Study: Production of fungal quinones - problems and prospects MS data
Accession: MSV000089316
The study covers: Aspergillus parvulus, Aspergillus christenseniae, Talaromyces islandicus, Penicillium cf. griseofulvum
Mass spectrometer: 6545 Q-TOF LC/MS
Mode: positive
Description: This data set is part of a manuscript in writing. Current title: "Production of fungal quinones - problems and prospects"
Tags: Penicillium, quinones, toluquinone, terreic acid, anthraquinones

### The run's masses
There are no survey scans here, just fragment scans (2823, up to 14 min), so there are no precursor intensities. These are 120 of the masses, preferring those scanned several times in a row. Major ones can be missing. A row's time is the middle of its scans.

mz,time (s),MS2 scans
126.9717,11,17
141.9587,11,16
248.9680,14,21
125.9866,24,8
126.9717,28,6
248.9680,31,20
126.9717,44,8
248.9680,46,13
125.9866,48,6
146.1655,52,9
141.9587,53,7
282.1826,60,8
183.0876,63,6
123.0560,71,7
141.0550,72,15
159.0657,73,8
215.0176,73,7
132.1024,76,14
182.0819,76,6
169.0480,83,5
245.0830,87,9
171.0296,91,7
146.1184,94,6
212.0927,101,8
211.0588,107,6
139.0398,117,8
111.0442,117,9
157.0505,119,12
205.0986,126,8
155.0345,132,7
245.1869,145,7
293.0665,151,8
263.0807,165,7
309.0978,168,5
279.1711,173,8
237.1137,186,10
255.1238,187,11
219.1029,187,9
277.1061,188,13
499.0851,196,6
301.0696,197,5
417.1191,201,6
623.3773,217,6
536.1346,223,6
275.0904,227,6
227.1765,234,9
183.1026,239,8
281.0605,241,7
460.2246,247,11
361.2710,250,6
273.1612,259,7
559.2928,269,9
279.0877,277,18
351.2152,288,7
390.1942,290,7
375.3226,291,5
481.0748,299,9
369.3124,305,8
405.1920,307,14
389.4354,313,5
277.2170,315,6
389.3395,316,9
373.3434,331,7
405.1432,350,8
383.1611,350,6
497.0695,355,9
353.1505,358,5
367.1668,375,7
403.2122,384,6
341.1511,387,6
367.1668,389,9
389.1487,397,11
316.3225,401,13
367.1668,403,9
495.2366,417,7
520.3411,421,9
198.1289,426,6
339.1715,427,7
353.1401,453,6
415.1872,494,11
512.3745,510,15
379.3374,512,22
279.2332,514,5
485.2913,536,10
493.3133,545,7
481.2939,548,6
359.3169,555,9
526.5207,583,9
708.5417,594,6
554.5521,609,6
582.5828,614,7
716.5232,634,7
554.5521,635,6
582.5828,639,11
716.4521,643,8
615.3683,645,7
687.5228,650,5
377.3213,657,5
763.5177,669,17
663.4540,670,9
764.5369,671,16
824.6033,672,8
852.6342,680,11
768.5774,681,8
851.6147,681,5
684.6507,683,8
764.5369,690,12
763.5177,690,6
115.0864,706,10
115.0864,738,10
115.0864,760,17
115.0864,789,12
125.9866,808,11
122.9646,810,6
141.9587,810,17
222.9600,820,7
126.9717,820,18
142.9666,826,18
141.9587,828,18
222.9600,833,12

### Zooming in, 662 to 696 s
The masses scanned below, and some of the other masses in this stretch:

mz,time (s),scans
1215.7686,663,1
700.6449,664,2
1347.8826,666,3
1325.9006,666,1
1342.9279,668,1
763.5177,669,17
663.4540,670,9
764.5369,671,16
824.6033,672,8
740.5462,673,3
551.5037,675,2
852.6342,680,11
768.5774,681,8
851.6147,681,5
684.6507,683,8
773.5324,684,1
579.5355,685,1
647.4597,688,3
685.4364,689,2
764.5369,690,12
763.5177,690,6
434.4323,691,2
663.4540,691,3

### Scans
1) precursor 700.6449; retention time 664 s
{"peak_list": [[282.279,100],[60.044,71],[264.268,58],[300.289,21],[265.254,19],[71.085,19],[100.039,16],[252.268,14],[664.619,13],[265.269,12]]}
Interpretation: Tentatively the lipid Cer 42:0;O5 (C42H85NO6, [M+H]+). A better scan would help confirm this. Confidence 0.62.
Assigned peaks:
60.044 = C2H6NO+
71.085 = C5H11+
100.039 = C4H6NO2+
252.268 = C17H34N+
264.268 = C18H34N+
265.254 = C18H33O+
282.279 = C18H36NO+
300.289 = C18H38NO2+
664.619 = C42H82NO4+

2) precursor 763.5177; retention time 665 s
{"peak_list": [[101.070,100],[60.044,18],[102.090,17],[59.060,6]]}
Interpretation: Low-mass fragments fit 101.070 C4H9N2O+, 60.044 C2H6NO+, 59.060 C2H7N2+.

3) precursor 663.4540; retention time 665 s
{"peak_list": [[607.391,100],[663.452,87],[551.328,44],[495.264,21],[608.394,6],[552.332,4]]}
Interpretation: [M+H]+ of C42H63O4P. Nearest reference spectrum Tris(2,4-di-tert-butylphenyl)phosphate, CC(C)(C)c1ccc(OP(=O)(Oc2ccc(C(C)(C)C)cc2C(C)(C)C)Oc2ccc(C(C)(C)C)cc2C(C)(C)C)c(C(C)(C)C)c1; the fit is partial, so an isomer is as likely.
Assigned peaks:
495.264 = C30H40O4P+
551.328 = C34H48O4P+
607.391 = C38H56O4P+
663.452 = C42H64O4P+ precursor

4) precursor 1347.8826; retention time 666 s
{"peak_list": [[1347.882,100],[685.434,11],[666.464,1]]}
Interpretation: Elutes with scan 3, and together they fit one molecule, C42H63O4P, as [M+H]+ there and [2M+Na]+ here. That would make the ion C84H126NaO8P2+.

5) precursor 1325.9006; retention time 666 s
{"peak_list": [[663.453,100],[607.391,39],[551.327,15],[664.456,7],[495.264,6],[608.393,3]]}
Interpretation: Comes out with scan 3, and together they fit one molecule, C42H63O4P, as [M+H]+ there and [2M+H]+ here. The ion is then C84H127O8P2+.

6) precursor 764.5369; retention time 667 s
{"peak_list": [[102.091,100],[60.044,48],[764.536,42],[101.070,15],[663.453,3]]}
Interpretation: Low-mass fragments fit 101.070 C4H9N2O+, 60.044 C2H6NO+.

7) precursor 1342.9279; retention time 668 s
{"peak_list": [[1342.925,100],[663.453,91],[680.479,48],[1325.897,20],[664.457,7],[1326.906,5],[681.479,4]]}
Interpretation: Appears at about the same time as scan 3, and together they fit one molecule, C42H63O4P, as [M+H]+ there and [2M+NH4]+ here. The ion is then C84H130NO8P2+.

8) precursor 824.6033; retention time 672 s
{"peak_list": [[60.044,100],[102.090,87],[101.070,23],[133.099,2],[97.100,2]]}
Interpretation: Low-mass fragments fit 101.070 C4H9N2O+, 60.044 C2H6NO+.

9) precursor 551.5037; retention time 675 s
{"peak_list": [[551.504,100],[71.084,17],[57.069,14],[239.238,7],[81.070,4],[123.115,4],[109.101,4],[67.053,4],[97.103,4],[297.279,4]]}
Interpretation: Tentative composition C35H67O4+.
Assigned peaks:
57.069 = C4H9+
67.053 = C5H7+
71.084 = C5H11+
81.070 = C6H9+
109.101 = C8H13+
123.115 = C9H15+
297.279 = C19H37O2+
551.504 = C35H67O4+ precursor

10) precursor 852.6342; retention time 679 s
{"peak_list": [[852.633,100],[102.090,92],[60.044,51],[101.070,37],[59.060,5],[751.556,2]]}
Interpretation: Low-mass fragments fit 101.070 C4H9N2O+, 60.044 C2H6NO+, 59.060 C2H7N2+.

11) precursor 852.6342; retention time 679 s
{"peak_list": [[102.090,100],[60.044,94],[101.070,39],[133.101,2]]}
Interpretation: Low-mass fragments fit 101.070 C4H9N2O+, 60.044 C2H6NO+.

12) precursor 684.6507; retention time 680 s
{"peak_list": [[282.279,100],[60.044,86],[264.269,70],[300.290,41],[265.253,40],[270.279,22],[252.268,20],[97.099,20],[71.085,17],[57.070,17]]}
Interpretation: Tentative composition C42H86NO5+. A better scan would help confirm this. Confidence 0.84.
Assigned peaks:
57.070 = C4H9+
60.044 = C2H6NO+
71.085 = C5H11+
252.268 = C17H34N+
264.269 = C18H34N+
265.253 = C18H33O+
270.279 = C17H36NO+
282.279 = C18H36NO+
300.290 = C18H38NO2+

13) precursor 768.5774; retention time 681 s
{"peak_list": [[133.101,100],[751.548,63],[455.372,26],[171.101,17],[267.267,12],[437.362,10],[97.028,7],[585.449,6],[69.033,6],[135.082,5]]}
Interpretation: C47H78NO7+; most likely C47H74O7 as [M+NH4]+. No structure assigned. A better scan would help confirm this. Confidence 0.74.
Ranked candidates for C47H74O7 [M+NH4]+:
CCCCCCCCCCCCCCCCCC(=O)OCC(O)C1OC(c2ccc(CCC)cc2)OC2C(CCC)OC(c3ccc(CCC)cc3)OC12 (in silico) 0.06
CCCCCCCCCCCCCCCCCC(=O)OC(CO)C1OC(c2ccc(CCC)cc2)OC2C(CCC)OC(c3ccc(CCC)cc3)OC12 (in silico) 0.04
not listed 0.90
Assigned peaks:
69.033 = C4H5O+
97.028 = C5H5O2+
133.101 = C10H13+
171.101 = C9H15O3+
267.267 = C18H35O+
437.362 = C27H49O4+
455.372 = C27H51O5+
585.449 = C37H61O5+
751.548 = C47H75O7+

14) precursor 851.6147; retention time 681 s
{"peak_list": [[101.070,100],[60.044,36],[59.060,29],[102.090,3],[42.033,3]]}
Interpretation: Low-mass fragments fit 101.070 C4H9N2O+, 60.044 C2H6NO+, 59.060 C2H7N2+.

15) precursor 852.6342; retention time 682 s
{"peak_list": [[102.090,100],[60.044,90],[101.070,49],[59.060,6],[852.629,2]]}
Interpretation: Low-mass fragments fit 101.070 C4H9N2O+, 60.044 C2H6NO+, 59.060 C2H7N2+.

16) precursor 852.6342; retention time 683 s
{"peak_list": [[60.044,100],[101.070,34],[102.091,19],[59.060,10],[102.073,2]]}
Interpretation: Low-mass fragments fit 101.070 C4H9N2O+, 60.044 C2H6NO+, 59.060 C2H7N2+.

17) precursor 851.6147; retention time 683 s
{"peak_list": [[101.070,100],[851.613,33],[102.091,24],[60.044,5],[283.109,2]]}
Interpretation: Low-mass fragments fit 101.070 C4H9N2O+, 60.044 C2H6NO+.

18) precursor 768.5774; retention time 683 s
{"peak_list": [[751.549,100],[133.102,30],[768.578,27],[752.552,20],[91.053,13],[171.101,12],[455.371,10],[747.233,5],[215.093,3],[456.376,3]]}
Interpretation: C47H78NO7+; most likely C47H74O7 as [M+NH4]+. No structure assigned. A better scan would help confirm this. Confidence 0.75.
Ranked candidates for C47H74O7 [M+NH4]+:
CCCCCCCCCCCCCCCCCC(=O)OCC(O)C1OC(c2ccc(CCC)cc2)OC2C(CCC)OC(c3ccc(CCC)cc3)OC12 (in silico) 0.06
CCCCCCCCCCCCCCCCCC(=O)OC(CO)C1OC(c2ccc(CCC)cc2)OC2C(CCC)OC(c3ccc(CCC)cc3)OC12 (in silico) 0.04
not listed 0.90
Assigned peaks:
91.053 = C7H7+
171.101 = C9H15O3+
455.371 = C27H51O5+
751.549 = C47H75O7+
768.578 = C47H78NO7+ precursor

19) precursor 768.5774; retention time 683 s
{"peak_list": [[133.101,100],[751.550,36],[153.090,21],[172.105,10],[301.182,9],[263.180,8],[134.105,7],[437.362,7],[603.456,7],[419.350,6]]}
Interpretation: C47H78NO7+; most likely C47H74O7 as [M+NH4]+. No structure assigned. A better scan would help confirm this. Confidence 0.75.
Ranked candidates for C47H74O7 [M+NH4]+:
CCCCCCCCCCCCCCCCCC(=O)OCC(O)C1OC(c2ccc(CCC)cc2)OC2C(CCC)OC(c3ccc(CCC)cc3)OC12 (in silico) 0.06
CCCCCCCCCCCCCCCCCC(=O)OC(CO)C1OC(c2ccc(CCC)cc2)OC2C(CCC)OC(c3ccc(CCC)cc3)OC12 (in silico) 0.04
not listed 0.90
Assigned peaks:
133.101 = C10H13+
153.090 = C9H13O2+
263.180 = C20H23+
419.350 = C27H47O3+
437.362 = C27H49O4+
603.456 = C37H63O6+
751.550 = C47H75O7+

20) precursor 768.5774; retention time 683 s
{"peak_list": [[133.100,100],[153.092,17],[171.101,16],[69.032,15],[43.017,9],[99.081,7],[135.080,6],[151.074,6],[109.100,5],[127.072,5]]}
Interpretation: C47H78NO7+; most likely C47H74O7 as [M+NH4]+. No structure assigned. Confidence 0.77.
Ranked candidates for C47H74O7 [M+NH4]+:
CCCCCCCCCCCCCCCCCC(=O)OCC(O)C1OC(c2ccc(CCC)cc2)OC2C(CCC)OC(c3ccc(CCC)cc3)OC12 (in silico) 0.08
CCCCCCCCCCCCCCCCCC(=O)OC(CO)C1OC(c2ccc(CCC)cc2)OC2C(CCC)OC(c3ccc(CCC)cc3)OC12 (in silico) 0.05
not listed 0.87
Assigned peaks:
43.017 = C2H3O+
69.032 = C4H5O+
99.081 = C6H11O+
109.100 = C8H13+
133.100 = C10H13+
135.080 = C9H11O+
151.074 = C9H11O2+
153.092 = C9H13O2+
171.101 = C9H15O3+

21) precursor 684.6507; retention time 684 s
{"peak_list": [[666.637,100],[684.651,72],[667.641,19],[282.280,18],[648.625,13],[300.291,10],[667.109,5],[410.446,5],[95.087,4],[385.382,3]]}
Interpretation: Tentative composition C42H86NO5+. A better scan would help confirm this. Confidence 0.70.
Assigned peaks:
282.280 = C18H36NO+
300.291 = C18H38NO2+
648.625 = C42H82NO3+
666.637 = C42H84NO4+
684.651 = C42H86NO5+ precursor

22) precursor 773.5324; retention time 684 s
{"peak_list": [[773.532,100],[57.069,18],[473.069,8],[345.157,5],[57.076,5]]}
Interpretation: Comes out with scan 13, and together they fit one molecule, C47H74O7, as [M+NH4]+ there and [M+Na]+ here. That would make the ion C47H74NaO7+.
Assigned peaks:
57.069 = C4H9+
773.532 = C47H74NaO7+ precursor

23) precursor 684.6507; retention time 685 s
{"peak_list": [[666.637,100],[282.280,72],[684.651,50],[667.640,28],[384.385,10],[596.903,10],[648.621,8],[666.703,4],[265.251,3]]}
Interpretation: Tentatively the lipid Cer 42:0;O4 (C42H85NO5, [M+H]+). Confidence 0.55.
Assigned peaks:
282.280 = C18H36NO+
384.385 = C24H50NO2+
648.621 = C42H82NO3+
666.637 = C42H84NO4+
684.651 = C42H86NO5+ precursor

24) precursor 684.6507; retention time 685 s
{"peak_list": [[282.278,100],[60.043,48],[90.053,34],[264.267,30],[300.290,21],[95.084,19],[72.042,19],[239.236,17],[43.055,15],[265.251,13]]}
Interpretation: Likely the lipid Cer 42:0;O4 (C42H85NO5, [M+H]+). Confidence 0.74.
Assigned peaks:
43.055 = C3H7+
60.043 = C2H6NO+
90.053 = C3H8NO2+
95.084 = C7H11+
239.236 = C16H31O+
264.267 = C18H34N+
265.251 = C18H33O+
282.278 = C18H36NO+
300.290 = C18H38NO2+

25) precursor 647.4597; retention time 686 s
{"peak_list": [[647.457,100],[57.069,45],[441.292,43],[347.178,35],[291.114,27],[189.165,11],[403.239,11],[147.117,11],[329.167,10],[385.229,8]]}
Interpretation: [M+H]+ of C42H63O3P; best candidate, uncertain: Irgafos 168, CC(C)(C)c1ccc(OP(Oc2ccc(C(C)(C)C)cc2C(C)(C)C)Oc2ccc(C(C)(C)C)cc2C(C)(C)C)c(C(C)(C)C)c1. Confidence 0.58. Likely class: Benzene and substituted derivatives.
Ranked candidates for C42H63O3P [M+H]+:
Irgafos 168, CC(C)(C)c1ccc(OP(Oc2ccc(C(C)(C)C)cc2C(C)(C)C)Oc2ccc(C(C)(C)C)cc2C(C)(C)C)c(C(C)(C)C)c1 0.58
tris(3,5-ditert-butylphenyl) phosphite, CC(C)(C)c1cc(OP(Oc2cc(C(C)(C)C)cc(C(C)(C)C)c2)Oc2cc(C(C)(C)C)cc(C(C)(C)C)c2)cc(C(C)(C)C)c1 0.07
not listed 0.35
Assigned peaks:
57.069 = C4H9+
147.117 = C11H15+
189.165 = C14H21+
403.239 = C24H36O3P+
647.457 = C42H64O3P+ precursor

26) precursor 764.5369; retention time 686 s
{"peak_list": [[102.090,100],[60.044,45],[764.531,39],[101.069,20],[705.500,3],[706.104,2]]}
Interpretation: Low-mass fragments fit 101.069 C4H9N2O+, 60.044 C2H6NO+.

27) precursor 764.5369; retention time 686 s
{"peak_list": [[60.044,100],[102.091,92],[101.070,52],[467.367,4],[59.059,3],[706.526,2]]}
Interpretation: Low-mass fragments fit 101.070 C4H9N2O+, 60.044 C2H6NO+.

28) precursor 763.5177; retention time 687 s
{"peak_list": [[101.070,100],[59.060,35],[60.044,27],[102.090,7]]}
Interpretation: Low-mass fragments fit 101.070 C4H9N2O+, 60.044 C2H6NO+, 59.060 C2H7N2+.

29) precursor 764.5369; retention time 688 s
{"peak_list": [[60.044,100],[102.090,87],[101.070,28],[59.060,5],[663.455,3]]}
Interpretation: Low-mass fragments fit 101.070 C4H9N2O+, 60.044 C2H6NO+.

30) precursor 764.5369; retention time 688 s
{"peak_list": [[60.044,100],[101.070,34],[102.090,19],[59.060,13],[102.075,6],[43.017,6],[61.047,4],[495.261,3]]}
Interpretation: Low-mass fragments fit 101.070 C4H9N2O+, 60.044 C2H6NO+, 59.060 C2H7N2+, 43.017 C2H3O+.

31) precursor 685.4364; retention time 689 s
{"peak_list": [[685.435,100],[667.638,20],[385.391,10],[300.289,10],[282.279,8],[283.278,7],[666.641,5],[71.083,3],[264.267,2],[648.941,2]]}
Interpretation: The ion is C42H63NaO4P+. Another ion of the same compound would help confirm this.

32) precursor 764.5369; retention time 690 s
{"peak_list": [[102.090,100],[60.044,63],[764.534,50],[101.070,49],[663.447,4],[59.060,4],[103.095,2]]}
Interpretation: Low-mass fragments fit 101.070 C4H9N2O+, 60.044 C2H6NO+.

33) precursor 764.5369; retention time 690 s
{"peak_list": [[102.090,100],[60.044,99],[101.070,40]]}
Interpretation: Low-mass fragments fit 101.070 C4H9N2O+, 60.044 C2H6NO+.

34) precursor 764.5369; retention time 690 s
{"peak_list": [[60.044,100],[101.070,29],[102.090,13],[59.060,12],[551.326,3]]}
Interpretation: Low-mass fragments fit 101.070 C4H9N2O+, 60.044 C2H6NO+, 59.060 C2H7N2+.

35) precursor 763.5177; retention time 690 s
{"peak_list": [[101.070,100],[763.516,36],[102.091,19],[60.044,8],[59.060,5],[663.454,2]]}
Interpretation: Low-mass fragments fit 101.070 C4H9N2O+, 60.044 C2H6NO+.

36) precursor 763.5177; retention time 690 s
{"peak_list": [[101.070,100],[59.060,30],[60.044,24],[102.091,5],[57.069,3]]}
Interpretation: Low-mass fragments fit 101.070 C4H9N2O+, 60.044 C2H6NO+, 59.060 C2H7N2+.

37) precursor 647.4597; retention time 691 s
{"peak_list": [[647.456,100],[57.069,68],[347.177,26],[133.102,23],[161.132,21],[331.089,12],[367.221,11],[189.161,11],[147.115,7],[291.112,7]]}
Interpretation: Tentative composition C42H64O3P+. Confidence 0.74.
Assigned peaks:
57.069 = C4H9+
133.102 = C10H13+
147.115 = C11H15+
161.132 = C12H17+
291.112 = C16H20O3P+
647.456 = C42H64O3P+ precursor

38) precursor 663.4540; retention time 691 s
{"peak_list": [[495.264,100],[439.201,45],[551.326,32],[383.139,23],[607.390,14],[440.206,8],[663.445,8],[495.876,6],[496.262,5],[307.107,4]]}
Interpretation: C42H63O4P, seen as [M+H]+. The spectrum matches Tris(2,4-di-tert-butylphenyl)phosphate, CC(C)(C)c1ccc(OP(=O)(Oc2ccc(C(C)(C)C)cc2C(C)(C)C)Oc2ccc(C(C)(C)C)cc2C(C)(C)C)c(C(C)(C)C)c1 (MSI level 2).
Assigned peaks:
383.139 = C22H24O4P+
439.201 = C26H32O4P+
495.264 = C30H40O4P+
551.326 = C34H48O4P+
607.390 = C38H56O4P+
663.445 = C42H64O4P+ precursor

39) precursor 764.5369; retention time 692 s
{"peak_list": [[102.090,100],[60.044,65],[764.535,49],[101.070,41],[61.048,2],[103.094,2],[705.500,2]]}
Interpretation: Low-mass fragments fit 101.070 C4H9N2O+, 60.044 C2H6NO+.

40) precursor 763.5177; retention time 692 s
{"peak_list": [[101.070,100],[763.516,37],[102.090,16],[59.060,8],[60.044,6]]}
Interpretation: Low-mass fragments fit 101.070 C4H9N2O+, 60.044 C2H6NO+, 59.060 C2H7N2+.

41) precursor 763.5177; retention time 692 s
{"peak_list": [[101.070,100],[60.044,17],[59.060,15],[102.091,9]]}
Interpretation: Low-mass fragments fit 101.070 C4H9N2O+, 60.044 C2H6NO+, 59.060 C2H7N2+.

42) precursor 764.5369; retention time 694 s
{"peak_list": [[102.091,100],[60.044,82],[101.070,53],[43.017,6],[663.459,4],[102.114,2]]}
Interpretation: Low-mass fragments fit 101.070 C4H9N2O+, 60.044 C2H6NO+, 43.017 C2H3O+.

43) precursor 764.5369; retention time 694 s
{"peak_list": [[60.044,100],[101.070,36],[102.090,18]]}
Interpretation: Low-mass fragments fit 101.070 C4H9N2O+, 60.044 C2H6NO+.

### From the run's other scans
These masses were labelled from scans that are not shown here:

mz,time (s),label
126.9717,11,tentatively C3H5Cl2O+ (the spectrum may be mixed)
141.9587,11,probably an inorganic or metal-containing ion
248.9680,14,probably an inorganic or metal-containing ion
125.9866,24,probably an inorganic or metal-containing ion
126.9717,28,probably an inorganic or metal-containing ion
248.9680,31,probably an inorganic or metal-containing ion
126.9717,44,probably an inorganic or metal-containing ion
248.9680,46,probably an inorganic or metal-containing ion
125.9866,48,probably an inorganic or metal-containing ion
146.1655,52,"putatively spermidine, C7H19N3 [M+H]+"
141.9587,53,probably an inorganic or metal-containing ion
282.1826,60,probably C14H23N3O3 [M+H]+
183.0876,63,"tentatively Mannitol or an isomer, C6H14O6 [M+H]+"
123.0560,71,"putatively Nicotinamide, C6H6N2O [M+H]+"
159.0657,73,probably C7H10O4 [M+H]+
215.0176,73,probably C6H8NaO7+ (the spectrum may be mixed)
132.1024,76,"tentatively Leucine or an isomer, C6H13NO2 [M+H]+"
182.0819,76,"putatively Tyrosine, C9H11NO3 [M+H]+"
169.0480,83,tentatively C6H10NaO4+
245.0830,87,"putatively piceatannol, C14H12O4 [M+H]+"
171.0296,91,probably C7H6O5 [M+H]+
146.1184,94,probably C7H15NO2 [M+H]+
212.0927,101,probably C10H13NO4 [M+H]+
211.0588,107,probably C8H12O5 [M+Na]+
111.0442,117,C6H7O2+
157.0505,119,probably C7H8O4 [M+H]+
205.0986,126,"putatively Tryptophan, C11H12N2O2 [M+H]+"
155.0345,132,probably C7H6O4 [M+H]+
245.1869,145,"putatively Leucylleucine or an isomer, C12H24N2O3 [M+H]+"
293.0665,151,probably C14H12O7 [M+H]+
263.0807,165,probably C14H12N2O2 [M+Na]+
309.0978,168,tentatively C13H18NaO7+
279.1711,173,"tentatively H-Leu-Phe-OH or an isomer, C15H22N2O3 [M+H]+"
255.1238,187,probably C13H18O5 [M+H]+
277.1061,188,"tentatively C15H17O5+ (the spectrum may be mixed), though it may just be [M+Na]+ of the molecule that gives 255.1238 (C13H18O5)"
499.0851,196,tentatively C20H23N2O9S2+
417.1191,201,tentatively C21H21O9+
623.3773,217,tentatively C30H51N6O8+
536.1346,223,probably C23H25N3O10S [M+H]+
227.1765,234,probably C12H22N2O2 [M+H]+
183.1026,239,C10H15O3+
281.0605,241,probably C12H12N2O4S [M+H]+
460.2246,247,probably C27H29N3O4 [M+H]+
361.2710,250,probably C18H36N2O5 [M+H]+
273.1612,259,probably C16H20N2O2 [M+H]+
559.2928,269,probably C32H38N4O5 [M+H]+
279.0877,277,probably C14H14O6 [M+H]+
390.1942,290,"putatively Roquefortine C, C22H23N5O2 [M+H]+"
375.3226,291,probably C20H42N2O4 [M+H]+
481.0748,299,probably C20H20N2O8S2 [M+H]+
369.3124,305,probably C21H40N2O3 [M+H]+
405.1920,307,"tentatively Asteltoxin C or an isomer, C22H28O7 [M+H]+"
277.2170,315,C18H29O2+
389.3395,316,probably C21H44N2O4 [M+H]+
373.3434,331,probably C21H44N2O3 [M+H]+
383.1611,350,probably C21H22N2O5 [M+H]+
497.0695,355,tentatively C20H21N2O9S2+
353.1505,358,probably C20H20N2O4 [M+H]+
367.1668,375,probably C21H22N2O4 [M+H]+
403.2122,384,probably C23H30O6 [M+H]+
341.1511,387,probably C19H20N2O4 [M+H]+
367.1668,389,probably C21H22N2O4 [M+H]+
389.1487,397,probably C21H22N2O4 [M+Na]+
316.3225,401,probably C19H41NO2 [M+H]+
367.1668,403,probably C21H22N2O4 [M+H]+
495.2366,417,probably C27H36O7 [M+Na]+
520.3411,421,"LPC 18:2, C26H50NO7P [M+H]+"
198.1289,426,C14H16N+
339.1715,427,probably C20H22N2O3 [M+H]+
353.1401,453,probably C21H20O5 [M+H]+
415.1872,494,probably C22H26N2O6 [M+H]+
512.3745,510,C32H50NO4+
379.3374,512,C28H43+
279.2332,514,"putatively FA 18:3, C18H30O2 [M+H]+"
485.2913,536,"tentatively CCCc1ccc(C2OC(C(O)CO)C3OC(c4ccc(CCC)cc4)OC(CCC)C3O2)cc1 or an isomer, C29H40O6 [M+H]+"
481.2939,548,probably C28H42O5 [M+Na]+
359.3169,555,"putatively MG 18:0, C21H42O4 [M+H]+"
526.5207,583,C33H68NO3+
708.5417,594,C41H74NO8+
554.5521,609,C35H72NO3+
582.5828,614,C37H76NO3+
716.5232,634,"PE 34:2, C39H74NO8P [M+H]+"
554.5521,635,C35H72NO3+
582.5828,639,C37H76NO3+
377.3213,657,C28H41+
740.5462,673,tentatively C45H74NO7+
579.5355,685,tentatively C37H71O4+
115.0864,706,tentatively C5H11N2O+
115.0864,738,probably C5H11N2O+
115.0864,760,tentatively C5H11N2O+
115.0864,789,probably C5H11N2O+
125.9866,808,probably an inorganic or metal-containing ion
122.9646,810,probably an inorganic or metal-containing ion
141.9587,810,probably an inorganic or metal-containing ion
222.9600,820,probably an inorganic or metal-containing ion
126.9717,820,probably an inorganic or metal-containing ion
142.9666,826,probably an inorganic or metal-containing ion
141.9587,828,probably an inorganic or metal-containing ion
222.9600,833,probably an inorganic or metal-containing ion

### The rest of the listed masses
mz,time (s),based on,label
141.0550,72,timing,probably [M+H-H2O]+ of the molecule that gives 159.0657 (C7H10O4)
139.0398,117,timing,probably [M+H-H2O]+ of the molecule that gives 157.0505 (C7H8O4)
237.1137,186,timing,probably [M+H-H2O]+ of the molecule that gives 255.1238 (C13H18O5)
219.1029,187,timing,probably [M+H-2H2O]+ of the molecule that gives 255.1238 (C13H18O5)
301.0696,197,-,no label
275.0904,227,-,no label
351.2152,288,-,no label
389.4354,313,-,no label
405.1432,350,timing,probably [M+Na]+ of the molecule that gives 383.1611 (C21H22N2O5)
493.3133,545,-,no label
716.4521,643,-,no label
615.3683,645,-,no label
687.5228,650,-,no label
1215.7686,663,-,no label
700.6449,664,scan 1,"tentatively Cer 42:0;O5, C42H85NO6 [M+H]+"
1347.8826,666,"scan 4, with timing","probably [2M+Na]+ of the molecule that gives 663.4540 (tentatively Tris(2,4-di-tert-butylphenyl)phosphate or an isomer), usually a lab contaminant"
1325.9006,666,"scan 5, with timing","probably [2M+H]+ of the molecule that gives 663.4540 (tentatively Tris(2,4-di-tert-butylphenyl)phosphate or an isomer), usually a lab contaminant"
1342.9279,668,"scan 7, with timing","probably [2M+NH4]+ of the molecule that gives 663.4540 (tentatively Tris(2,4-di-tert-butylphenyl)phosphate or an isomer), usually a lab contaminant"
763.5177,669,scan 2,no label
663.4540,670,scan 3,"tentatively Tris(2,4-di-tert-butylphenyl)phosphate or an isomer, C42H63O4P [M+H]+, usually a lab contaminant"
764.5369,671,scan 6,no label
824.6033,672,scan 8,no label
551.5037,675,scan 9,tentatively C35H67O4+
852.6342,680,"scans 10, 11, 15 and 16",no label
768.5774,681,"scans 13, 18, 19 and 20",probably C47H74O7 [M+NH4]+
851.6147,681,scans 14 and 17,no label
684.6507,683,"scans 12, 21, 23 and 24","likely Cer 42:0;O4, C42H85NO5 [M+H]+"
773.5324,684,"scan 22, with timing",probably [M+Na]+ of the molecule that gives 768.5774 (C47H74O7)
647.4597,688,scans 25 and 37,"tentatively Irgafos 168, C42H63O3P [M+H]+, usually a lab contaminant"
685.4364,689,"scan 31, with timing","probably [M+Na]+ of the molecule that gives 663.4540 (putatively Tris(2,4-di-tert-butylphenyl)phosphate), usually a lab contaminant"
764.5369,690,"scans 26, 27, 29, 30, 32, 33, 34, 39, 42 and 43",no label
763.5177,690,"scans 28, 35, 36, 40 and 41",no label
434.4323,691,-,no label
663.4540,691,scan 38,"putatively Tris(2,4-di-tert-butylphenyl)phosphate, C42H63O4P [M+H]+, usually a lab contaminant"

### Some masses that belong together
- At 73 s, 2 masses probably come from one molecule, C7H10O4: 159.0657 [M+H]+ and 141.0550 [M+H-H2O]+.
- At 119 s, 2 masses probably come from one molecule, C7H8O4: 157.0505 [M+H]+ and 139.0398 [M+H-H2O]+.
- At 187 s, 3 masses probably come from one molecule, C13H18O5: 255.1238 [M+H]+, 237.1137 [M+H-H2O]+ and 219.1029 [M+H-2H2O]+.
- At 350 s, 2 masses probably come from one molecule, C21H22N2O5: 383.1611 [M+H]+ and 405.1432 [M+Na]+.
- At 670 s, 4 masses probably come from one molecule, tentatively Tris(2,4-di-tert-butylphenyl)phosphate or an isomer (C42H63O4P), usually a lab contaminant: 663.4540 [M+H]+, 1325.9006 [2M+H]+, 1347.8826 [2M+Na]+ and 1342.9279 [2M+NH4]+.
- At 681 s, 2 masses probably come from one molecule, C47H74O7: 768.5774 [M+NH4]+ and 773.5324 [M+Na]+.
- At 691 s, 2 masses probably come from one molecule, putatively Tris(2,4-di-tert-butylphenyl)phosphate (C42H63O4P), usually a lab contaminant: 663.4540 [M+H]+ and 685.4364 [M+Na]+.